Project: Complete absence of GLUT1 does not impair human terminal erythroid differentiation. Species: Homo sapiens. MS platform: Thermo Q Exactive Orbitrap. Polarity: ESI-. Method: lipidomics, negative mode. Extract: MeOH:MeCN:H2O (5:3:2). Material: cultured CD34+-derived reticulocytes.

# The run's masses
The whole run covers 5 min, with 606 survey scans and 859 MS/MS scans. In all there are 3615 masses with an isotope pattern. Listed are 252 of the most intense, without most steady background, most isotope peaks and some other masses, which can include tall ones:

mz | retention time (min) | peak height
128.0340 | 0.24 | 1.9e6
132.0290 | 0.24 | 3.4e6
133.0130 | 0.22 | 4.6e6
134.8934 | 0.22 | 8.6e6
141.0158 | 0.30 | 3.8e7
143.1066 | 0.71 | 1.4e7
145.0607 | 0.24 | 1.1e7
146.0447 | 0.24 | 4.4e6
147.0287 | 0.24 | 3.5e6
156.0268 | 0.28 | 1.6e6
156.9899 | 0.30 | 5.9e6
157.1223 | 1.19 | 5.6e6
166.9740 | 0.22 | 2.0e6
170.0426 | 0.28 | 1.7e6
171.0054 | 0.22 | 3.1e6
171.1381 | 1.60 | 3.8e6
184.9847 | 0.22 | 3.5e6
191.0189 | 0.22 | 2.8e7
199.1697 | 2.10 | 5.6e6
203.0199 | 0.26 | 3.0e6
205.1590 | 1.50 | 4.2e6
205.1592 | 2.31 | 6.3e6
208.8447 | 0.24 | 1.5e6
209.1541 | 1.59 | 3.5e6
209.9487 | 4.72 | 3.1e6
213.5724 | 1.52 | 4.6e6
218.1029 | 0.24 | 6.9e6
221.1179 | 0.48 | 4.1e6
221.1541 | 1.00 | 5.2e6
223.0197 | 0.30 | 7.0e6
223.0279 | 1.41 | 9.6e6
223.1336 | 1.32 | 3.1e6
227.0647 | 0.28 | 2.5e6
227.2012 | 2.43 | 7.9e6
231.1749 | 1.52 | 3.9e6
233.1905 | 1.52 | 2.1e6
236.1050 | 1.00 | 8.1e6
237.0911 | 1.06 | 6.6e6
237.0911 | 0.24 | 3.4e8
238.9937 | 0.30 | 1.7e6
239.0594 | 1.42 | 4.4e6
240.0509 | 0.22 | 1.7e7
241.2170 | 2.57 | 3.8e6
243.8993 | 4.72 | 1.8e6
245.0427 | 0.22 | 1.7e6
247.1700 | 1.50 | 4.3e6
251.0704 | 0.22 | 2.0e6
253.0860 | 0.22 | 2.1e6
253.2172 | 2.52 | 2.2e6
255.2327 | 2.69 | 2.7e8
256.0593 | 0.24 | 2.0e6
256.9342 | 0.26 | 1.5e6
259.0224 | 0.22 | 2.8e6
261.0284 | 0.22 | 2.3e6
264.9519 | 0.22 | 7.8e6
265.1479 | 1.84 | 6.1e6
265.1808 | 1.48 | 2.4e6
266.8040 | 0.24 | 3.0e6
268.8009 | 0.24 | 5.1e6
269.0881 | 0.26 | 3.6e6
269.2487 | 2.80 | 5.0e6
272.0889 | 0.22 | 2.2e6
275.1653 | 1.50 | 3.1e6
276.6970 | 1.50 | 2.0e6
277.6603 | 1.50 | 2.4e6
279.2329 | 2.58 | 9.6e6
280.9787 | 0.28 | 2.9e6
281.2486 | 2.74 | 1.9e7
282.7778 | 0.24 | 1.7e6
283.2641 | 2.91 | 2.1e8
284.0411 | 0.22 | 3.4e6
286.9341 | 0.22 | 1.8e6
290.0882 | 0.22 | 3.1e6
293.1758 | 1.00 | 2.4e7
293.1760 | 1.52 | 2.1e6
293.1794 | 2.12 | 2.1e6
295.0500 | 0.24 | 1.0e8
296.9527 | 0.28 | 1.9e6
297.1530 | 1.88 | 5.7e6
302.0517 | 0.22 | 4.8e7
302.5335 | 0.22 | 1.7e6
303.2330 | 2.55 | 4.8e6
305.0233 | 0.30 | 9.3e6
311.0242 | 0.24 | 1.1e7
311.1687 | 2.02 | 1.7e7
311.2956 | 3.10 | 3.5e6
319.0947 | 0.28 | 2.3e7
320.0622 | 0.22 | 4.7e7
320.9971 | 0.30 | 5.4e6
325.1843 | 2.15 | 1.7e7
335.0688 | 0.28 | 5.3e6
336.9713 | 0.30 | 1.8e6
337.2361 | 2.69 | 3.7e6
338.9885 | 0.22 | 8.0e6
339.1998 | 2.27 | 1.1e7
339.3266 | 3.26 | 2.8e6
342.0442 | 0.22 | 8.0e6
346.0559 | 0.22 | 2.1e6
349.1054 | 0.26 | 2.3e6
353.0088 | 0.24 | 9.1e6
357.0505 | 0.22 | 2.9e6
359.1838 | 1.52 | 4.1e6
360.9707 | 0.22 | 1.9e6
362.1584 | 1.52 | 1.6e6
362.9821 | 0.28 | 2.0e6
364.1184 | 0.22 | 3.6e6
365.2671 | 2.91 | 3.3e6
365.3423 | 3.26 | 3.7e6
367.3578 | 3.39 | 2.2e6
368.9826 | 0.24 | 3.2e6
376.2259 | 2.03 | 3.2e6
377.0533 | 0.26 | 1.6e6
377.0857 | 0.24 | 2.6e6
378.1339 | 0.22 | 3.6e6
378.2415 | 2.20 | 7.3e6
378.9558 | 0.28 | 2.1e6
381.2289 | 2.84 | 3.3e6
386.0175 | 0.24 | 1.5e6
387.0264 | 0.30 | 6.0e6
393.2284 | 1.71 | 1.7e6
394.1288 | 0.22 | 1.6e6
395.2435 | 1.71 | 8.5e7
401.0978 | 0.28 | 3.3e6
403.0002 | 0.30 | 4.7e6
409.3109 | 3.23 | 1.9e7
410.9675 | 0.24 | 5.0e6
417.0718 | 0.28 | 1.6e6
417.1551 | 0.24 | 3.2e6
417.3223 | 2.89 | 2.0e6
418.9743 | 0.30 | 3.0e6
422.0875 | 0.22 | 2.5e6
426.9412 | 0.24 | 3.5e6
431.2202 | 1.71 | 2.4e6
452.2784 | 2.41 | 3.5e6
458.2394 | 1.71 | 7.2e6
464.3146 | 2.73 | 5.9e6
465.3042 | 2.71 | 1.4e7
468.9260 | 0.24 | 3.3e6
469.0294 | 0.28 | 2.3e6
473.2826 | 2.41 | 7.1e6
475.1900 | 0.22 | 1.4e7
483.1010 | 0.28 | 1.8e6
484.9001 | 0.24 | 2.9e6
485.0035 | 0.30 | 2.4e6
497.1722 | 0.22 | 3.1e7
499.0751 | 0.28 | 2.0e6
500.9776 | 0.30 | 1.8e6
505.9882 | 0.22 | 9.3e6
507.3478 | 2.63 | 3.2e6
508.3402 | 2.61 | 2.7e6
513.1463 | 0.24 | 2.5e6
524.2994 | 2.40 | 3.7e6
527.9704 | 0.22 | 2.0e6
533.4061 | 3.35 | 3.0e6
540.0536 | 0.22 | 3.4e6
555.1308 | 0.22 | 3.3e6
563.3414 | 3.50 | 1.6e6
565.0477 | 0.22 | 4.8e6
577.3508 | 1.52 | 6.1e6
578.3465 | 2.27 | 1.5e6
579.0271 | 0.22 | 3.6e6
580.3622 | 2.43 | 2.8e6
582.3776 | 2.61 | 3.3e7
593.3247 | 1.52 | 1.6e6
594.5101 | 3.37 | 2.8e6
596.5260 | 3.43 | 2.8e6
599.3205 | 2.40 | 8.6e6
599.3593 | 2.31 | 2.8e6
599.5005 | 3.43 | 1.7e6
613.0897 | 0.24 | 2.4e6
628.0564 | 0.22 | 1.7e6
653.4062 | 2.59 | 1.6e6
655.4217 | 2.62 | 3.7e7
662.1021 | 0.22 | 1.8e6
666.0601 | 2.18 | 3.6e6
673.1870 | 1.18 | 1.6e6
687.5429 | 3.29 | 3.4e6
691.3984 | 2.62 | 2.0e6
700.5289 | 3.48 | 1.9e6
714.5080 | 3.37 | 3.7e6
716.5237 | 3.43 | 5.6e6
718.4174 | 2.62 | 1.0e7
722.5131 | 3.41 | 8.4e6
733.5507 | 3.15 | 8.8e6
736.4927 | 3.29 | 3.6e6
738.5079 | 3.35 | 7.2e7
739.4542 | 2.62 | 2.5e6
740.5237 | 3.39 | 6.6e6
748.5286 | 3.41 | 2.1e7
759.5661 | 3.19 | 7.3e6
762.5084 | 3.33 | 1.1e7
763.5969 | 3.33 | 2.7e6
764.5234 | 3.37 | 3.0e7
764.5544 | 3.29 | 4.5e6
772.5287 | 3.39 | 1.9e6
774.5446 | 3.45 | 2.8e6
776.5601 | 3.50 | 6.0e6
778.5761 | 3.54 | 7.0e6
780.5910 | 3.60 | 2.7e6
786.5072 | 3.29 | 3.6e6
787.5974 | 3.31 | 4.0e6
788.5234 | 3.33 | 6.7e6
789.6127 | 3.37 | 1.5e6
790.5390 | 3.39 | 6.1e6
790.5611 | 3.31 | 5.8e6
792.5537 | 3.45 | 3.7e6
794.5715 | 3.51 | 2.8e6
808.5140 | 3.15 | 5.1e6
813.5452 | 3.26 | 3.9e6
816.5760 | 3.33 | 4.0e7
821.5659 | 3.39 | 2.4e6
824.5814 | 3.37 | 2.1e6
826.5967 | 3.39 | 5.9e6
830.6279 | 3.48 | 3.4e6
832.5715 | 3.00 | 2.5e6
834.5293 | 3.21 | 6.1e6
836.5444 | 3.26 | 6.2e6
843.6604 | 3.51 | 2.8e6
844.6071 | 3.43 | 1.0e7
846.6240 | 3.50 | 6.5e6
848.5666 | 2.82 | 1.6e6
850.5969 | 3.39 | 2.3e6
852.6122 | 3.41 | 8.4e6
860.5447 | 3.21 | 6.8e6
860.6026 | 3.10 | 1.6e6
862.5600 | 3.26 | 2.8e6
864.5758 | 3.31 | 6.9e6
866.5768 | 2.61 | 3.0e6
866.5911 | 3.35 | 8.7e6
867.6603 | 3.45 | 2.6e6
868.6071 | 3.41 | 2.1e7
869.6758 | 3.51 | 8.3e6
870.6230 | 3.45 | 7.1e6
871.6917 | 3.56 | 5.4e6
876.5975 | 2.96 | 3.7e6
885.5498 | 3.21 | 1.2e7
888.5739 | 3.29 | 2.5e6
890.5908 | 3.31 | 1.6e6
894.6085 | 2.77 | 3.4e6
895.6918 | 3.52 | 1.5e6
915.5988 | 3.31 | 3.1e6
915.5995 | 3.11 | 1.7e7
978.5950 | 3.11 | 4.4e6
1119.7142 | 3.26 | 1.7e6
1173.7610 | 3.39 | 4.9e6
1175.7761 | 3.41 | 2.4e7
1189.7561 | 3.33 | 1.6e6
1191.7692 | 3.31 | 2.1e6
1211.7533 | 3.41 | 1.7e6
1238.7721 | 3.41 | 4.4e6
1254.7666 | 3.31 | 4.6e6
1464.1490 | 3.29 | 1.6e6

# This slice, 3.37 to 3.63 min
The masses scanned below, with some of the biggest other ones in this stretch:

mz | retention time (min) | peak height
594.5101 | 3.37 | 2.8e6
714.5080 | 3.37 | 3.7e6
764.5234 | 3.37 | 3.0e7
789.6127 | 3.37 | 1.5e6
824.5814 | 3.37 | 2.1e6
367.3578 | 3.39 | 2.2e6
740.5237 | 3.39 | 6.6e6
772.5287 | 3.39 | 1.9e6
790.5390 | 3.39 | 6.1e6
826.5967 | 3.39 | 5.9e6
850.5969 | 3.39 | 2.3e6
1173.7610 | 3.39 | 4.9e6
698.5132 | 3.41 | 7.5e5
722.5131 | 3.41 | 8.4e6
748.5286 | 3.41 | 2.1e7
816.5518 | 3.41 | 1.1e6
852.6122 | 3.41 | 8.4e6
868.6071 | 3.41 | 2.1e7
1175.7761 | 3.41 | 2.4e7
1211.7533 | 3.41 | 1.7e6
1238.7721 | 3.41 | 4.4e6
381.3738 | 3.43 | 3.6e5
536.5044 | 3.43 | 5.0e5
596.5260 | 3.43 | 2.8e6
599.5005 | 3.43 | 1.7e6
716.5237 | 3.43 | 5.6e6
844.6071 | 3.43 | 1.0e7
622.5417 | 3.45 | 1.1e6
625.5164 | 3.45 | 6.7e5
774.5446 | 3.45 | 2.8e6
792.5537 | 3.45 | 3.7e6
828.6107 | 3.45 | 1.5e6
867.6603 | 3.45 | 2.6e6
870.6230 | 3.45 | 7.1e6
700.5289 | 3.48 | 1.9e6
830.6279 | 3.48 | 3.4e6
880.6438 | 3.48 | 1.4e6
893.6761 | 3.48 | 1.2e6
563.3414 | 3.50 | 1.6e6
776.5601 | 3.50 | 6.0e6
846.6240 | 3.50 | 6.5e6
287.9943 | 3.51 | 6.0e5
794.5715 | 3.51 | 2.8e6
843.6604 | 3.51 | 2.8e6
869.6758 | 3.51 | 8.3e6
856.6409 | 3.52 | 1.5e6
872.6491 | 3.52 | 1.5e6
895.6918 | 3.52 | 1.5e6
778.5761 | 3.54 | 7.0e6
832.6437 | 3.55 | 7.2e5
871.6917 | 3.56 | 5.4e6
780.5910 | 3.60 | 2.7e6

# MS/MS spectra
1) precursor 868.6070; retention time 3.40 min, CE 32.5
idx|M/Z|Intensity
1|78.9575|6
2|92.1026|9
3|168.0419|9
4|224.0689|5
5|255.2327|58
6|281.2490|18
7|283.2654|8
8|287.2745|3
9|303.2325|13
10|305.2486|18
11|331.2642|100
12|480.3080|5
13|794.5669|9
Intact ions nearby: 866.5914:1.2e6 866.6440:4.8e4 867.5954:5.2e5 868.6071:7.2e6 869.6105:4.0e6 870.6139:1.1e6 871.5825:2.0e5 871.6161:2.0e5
PC 16:0_22:4, C46H84NO8P, [M+CH3COO]-; phosphatidylcholine by its class-specific fragments.
Fragment ions:
- 168.0419: C4H11NO4P-
- 224.0689: C7H15NO5P-
- 255.2327: C16H31O2-
- 303.2325: C20H31O2-
- 305.2486: C20H33O2-
- 331.2642: C22H35O2-
- 480.3080: C23H47NO7P-
- 794.5669: C45H81NO8P-

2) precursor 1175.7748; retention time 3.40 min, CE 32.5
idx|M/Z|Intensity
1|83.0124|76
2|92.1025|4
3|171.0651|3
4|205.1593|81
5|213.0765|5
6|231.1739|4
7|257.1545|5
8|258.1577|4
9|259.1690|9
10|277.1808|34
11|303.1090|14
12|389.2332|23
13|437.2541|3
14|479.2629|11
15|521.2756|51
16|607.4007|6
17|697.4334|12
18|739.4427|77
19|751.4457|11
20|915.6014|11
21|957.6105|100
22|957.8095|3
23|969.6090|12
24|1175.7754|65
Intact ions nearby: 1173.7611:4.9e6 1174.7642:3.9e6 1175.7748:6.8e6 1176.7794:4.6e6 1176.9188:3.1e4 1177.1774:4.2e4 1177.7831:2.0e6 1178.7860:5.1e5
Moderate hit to Antioxidant 1010, CC(C)(C)c1cc(CCC(=O)OCC(COC(=O)CCc2cc(C(C)(C)C)c(O)c(C(C)(C)C)c2)(COC(=O)CCc2cc(C(C)(C)C)c(O)c(C(C)(C)C)c2)COC(=O)CCc2cc(C(C)(C)C)c(O)c(C(C)(C)C)c2)cc(C(C)(C)C)c1O; C73H108O12 as [M-H]-. The formula is firmer than the structure. Class: Carboxylic acids and derivatives.
Fragment ions:
- 205.1593: C14H21O-
- 231.1739: C16H23O-
- 277.1808: C17H25O3-
- 389.2332: C23H33O5-
- 739.4427: C43H63O10-
- 969.6090: C59H85O11-
- 1175.7754: precursor

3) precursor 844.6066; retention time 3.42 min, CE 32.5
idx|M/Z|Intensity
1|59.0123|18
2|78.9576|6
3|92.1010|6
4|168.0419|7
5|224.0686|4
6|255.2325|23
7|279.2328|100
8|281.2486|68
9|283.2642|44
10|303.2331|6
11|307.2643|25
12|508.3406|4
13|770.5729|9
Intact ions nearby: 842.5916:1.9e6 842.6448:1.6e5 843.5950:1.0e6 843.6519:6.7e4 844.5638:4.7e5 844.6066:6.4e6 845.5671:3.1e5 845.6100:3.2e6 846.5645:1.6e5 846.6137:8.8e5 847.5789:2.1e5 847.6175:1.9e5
[M+CH3COO]- of PC 36:2, C44H84NO8P (rule-based lipid annotation).
Fragment ions:
- 168.0419: C4H11NO4P-
- 255.2325: C16H31O2-
- 279.2328: C18H31O2-
- 281.2486: C18H33O2-
- 283.2642: C18H35O2-
- 303.2331: C20H31O2-
- 307.2643: C20H35O2-

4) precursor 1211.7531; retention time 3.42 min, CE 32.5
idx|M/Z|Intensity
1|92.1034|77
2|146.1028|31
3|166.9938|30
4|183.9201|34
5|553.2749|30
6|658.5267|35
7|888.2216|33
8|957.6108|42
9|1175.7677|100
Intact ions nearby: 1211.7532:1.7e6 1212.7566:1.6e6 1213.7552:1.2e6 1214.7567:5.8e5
Appears at about the same time as scan 2, and together they fit one molecule, C73H108O12, as [M-H]- there and [M+Cl]- here. The ion is then C73H108ClO12-.

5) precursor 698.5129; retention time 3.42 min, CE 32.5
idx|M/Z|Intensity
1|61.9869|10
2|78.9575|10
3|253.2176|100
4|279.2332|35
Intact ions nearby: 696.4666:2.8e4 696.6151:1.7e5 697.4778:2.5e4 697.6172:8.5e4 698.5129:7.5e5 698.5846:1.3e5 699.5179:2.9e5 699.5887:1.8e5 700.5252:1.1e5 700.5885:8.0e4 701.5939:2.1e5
Ion formula C39H73NO7P-; adduct and structure open.

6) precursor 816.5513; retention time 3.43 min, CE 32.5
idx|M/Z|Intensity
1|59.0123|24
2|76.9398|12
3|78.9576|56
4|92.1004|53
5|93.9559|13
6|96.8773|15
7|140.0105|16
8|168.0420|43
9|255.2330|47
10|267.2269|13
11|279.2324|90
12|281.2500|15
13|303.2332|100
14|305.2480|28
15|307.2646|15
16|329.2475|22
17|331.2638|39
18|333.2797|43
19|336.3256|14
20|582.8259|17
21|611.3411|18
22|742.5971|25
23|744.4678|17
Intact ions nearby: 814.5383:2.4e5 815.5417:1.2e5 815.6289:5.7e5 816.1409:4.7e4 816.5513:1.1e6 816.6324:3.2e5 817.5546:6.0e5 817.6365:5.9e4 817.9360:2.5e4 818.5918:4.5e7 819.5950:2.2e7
[M+Na-2H]- of PE 40:4, C45H82NO8P. This ion alone may not settle the call. (p = 0.93).
Fragment ions:
- 255.2330: C16H31O2-
- 279.2324: C18H31O2-
- 305.2480: C20H33O2-
- 329.2475: C22H33O2-
- 331.2638: C22H35O2-
- 333.2797: C22H37O2-
- 336.3256: C22H42NO-
- 744.4678: C41H70NaO8P-•

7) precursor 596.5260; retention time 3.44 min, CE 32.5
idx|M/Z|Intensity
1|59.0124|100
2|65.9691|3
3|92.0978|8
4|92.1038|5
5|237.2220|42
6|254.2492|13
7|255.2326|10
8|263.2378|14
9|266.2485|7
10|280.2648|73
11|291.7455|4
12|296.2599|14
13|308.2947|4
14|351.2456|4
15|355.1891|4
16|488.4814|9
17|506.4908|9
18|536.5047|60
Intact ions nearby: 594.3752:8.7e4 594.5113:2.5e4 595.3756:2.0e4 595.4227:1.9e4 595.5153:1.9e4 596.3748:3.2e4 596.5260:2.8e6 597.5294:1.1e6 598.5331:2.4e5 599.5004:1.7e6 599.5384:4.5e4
Ion formula C36H70NO5-; adduct and structure open.

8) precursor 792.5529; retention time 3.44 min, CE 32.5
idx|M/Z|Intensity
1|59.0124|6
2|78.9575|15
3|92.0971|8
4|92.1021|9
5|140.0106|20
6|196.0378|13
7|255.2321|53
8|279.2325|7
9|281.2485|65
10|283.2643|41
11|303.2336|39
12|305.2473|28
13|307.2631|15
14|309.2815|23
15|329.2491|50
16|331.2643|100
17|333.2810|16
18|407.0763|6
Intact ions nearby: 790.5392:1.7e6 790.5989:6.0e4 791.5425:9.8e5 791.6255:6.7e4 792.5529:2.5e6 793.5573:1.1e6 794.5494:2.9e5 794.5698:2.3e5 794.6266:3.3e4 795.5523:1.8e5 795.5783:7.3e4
phosphatidylethanolamine; PE 40:5; C45H80NO8P; [M-H]-.
Fragment ions:
- 140.0106: C2H7NO4P-
- 196.0378: C5H11NO5P-
- 255.2321: C16H31O2-
- 279.2325: C18H31O2-
- 281.2485: C18H33O2-
- 283.2643: C18H35O2-
- 305.2473: C20H33O2-
- 307.2631: C20H35O2-
- 331.2643: C22H35O2-

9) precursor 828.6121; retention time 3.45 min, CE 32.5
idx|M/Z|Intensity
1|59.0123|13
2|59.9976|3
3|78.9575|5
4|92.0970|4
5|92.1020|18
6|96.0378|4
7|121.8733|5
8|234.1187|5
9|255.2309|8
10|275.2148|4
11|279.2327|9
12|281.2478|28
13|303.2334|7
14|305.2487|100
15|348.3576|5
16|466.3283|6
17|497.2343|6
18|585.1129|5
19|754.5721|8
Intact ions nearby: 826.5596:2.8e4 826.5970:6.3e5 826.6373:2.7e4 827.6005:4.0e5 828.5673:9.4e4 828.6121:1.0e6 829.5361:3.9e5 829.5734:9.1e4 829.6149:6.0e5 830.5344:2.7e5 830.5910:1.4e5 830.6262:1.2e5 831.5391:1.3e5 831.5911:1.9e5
Likely formula C44H84NO7P ([M+CH3COO]-, ion C46H87NO9P-). (p = 0.89). Likely class: Glycerophospholipids.
Fragment ions:
- 279.2327: C18H31O2-
- 281.2478: C18H33O2-
- 305.2487: C20H33O2-
- 466.3283: C23H49NO6P-
- 754.5721: C43H81NO7P-

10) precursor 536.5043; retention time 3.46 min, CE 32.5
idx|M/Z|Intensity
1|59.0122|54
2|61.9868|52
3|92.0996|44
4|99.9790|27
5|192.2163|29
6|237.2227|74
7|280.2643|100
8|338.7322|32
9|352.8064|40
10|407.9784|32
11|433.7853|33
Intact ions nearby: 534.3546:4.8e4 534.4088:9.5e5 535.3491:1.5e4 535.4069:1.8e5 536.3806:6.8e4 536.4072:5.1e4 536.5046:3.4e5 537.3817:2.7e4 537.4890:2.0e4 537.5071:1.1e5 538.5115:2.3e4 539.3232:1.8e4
Appears at about the same time as scan 7, and together they fit one molecule, C34H67NO3, as [M+CH3COO]- there and [M-H]- here. The ion is then C34H66NO3-.

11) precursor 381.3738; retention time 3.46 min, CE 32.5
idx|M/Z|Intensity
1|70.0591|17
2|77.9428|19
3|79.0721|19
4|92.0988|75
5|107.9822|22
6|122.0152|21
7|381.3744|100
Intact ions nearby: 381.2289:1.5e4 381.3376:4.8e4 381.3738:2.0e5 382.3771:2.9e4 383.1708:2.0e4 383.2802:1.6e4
Best ion formula, uncertain: C25H49O2-. Much of the strong signal is not assigned to this ion.

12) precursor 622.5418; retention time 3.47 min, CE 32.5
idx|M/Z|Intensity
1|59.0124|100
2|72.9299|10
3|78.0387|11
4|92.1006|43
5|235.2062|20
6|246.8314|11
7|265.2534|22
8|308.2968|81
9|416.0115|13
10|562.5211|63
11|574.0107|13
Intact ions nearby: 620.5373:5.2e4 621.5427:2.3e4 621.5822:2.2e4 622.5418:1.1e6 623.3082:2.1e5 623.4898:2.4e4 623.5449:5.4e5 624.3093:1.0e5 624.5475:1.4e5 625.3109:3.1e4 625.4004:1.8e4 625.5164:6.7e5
Best ion formula, uncertain: C38H72NO5-. A better scan would help confirm this.

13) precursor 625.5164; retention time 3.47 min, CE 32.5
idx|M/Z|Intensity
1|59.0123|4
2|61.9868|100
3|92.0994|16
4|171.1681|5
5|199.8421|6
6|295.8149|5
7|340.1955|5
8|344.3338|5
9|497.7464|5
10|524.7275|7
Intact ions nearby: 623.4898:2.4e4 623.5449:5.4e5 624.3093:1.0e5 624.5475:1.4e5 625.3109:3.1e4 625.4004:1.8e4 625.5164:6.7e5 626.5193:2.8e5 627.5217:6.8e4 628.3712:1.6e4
Likely inorganic or metal-containing ion. (p = 0.65)

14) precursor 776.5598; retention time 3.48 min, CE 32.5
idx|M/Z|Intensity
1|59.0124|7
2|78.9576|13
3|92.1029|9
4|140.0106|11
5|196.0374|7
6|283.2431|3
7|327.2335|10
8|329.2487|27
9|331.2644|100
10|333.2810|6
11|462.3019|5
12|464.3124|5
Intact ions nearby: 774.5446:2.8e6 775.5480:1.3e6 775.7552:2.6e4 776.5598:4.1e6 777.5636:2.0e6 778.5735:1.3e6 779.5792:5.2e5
Likely formula C45H80NO7P ([M-H]-, ion C45H79NO7P-). (p = 0.92). Likely class: Glycerophospholipids.
Fragment ions:
- 140.0106: C2H7NO4P-
- 196.0374: C5H11NO5P-
- 329.2487: C22H33O2-
- 331.2644: C22H35O2-
- 464.3124: C23H47NO6P-

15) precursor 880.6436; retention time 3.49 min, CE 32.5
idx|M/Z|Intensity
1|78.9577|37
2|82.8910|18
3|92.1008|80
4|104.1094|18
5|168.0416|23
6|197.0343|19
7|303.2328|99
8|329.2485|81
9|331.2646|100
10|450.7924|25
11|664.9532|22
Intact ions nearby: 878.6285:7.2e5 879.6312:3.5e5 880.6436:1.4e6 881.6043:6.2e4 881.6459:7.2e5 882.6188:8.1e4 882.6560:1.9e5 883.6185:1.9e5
A weak lead: PS O-44:4, C50H92NO9P, [M-H]-. (p = 0.56).
Fragment ions:
- 168.0416: C4H11NO4P-
- 303.2328: C20H31O2-
- 329.2485: C22H33O2-

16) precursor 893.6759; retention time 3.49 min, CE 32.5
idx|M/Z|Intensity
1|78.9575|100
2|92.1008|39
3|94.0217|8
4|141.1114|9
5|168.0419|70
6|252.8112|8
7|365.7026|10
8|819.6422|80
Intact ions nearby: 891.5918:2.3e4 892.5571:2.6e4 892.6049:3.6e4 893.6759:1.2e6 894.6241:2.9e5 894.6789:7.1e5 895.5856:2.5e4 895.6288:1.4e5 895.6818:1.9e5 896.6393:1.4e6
Best ion formula, uncertain: C49H95N2NaO8P-. This ion alone may not settle the call.

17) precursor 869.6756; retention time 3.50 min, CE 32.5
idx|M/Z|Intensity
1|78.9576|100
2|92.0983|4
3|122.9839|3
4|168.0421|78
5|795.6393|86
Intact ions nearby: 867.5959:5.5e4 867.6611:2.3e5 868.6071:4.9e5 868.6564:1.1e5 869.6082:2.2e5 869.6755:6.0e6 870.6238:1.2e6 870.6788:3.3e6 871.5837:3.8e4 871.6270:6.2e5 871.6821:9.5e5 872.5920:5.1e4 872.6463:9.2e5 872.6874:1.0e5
Ion formula C49H94N2O8P-; adduct and structure open.

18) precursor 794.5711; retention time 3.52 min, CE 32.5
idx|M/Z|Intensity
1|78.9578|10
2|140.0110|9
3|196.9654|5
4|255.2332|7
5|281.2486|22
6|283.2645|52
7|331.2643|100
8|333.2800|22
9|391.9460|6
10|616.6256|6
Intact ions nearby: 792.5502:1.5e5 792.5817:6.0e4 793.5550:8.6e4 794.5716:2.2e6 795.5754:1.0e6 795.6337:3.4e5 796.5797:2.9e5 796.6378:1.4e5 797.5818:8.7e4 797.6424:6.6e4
Lipid: PE 40:4 (C45H82NO8P, [M-H]-).
Fragment ions:
- 140.0110: C2H7NO4P-
- 281.2486: C18H33O2-
- 331.2643: C22H35O2-
- 333.2800: C22H37O2-

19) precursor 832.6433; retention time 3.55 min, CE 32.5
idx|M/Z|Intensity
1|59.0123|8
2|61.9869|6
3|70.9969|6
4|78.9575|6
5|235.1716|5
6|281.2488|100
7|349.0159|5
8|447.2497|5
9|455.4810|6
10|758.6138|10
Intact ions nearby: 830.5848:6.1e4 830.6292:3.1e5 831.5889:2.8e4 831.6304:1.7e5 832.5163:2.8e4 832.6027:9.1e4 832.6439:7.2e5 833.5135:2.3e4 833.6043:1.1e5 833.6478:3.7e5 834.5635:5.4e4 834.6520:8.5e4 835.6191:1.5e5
A weak lead: PC O-36:1, C44H88NO7P, [M+CH3COO]-. (p = 0.52).
Fragment ions:
- 281.2488: C18H33O2-
- 447.2497: C22H40O7P-
- 455.4810: C30H63O2-

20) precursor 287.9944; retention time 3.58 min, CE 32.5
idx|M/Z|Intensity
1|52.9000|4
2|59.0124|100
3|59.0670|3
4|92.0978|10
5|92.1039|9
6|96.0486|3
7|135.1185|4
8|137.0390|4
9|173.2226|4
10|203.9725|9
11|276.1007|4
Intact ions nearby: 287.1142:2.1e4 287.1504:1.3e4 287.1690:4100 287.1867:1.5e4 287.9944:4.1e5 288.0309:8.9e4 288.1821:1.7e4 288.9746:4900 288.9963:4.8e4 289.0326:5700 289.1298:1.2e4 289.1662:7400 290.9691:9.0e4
Tentative formulas, best first: C8H8N3O5P2- 0.10.

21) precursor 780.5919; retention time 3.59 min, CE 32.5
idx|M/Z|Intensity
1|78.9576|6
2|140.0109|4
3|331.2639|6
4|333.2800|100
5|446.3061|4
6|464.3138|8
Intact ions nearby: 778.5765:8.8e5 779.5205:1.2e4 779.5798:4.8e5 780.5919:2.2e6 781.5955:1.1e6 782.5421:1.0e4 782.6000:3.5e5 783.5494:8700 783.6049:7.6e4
Likely formula C45H84NO7P ([M-H]-, ion C45H83NO7P-). (p = 0.98). Likely class: Glycerophospholipids.
Fragment ions:
- 331.2639: C22H35O2-
- 333.2800: C22H37O2-
- 464.3138: C23H47NO6P-

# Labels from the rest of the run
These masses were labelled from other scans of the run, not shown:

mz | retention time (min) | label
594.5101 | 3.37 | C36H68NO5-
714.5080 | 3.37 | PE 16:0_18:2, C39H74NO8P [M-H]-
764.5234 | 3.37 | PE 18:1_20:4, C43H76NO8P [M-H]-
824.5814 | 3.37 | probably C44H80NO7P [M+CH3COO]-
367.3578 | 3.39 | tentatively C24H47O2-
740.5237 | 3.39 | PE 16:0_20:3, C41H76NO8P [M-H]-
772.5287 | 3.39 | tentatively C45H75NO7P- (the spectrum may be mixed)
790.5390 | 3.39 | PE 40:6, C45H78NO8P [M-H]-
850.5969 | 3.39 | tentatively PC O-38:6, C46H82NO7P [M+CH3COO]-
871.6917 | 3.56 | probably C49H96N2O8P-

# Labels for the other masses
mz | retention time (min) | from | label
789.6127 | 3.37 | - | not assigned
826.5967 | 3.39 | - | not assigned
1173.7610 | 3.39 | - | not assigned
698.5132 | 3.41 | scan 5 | probably C39H73NO7P-
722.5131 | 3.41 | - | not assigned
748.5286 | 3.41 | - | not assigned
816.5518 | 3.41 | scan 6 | likely PE 40:4, C45H82NO8P [M+Na-2H]-
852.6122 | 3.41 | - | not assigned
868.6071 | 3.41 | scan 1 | PC 16:0_22:4, C46H84NO8P [M+CH3COO]-
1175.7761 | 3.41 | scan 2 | tentatively Antioxidant 1010 or an isomer, C73H108O12 [M-H]-, usually a lab contaminant
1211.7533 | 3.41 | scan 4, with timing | probably [M+Cl]- of the molecule that gives 1175.7761 (tentatively Antioxidant 1010 or an isomer), usually a lab contaminant
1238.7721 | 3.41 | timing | probably [M+NO3]- of the molecule that gives 1175.7761 (tentatively Antioxidant 1010 or an isomer), usually a lab contaminant
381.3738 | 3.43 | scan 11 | tentatively C25H49O2- (the spectrum may be mixed)
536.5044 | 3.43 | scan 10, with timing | probably [M-H]- of the molecule that gives 596.5260 (C34H67NO3)
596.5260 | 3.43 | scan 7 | probably C36H70NO5-, which with 536.5044 and 599.5005 fits [M+CH3COO]- of C34H67NO3
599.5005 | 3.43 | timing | probably [M+NO3]- of the molecule that gives 596.5260 (C34H67NO3)
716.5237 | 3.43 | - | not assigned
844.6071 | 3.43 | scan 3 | PC 36:2, C44H84NO8P [M+CH3COO]-
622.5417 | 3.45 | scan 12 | tentatively C38H72NO5-
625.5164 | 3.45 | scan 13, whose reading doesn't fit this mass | not assigned
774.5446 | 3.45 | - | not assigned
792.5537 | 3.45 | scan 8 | PE 40:5, C45H80NO8P [M-H]-
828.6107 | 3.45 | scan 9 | probably C44H84NO7P [M+CH3COO]-
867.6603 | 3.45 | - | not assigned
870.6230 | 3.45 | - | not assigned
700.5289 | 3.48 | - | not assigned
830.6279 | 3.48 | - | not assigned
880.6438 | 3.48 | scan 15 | tentatively PS O-44:4, C50H92NO9P [M-H]-
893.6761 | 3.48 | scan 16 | tentatively C49H95N2NaO8P-
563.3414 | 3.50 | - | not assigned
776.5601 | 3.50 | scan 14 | probably C45H80NO7P [M-H]-
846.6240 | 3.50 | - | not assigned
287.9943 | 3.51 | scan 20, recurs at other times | not assigned (perhaps background, or a peak's tail)
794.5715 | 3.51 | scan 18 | PE 40:4, C45H82NO8P [M-H]-
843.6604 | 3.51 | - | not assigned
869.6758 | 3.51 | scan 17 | probably C49H94N2O8P-
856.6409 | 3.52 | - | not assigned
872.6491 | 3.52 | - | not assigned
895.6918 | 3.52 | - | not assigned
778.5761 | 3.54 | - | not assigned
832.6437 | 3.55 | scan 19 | tentatively PC O-36:1, C44H88NO7P [M+CH3COO]-
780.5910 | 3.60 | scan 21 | probably C45H84NO7P [M-H]-

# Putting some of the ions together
- At 3.41 min, 3 masses probably come from one molecule, tentatively Antioxidant 1010 or an isomer (C73H108O12), usually a lab contaminant: 1175.7761 [M-H]-, 1211.7533 [M+Cl]- and 1238.7721 [M+NO3]-.
- At 3.43 min, 3 masses probably come from one molecule, C34H67NO3: 596.5260 [M+CH3COO]-, 536.5044 [M-H]- and 599.5005 [M+NO3]-.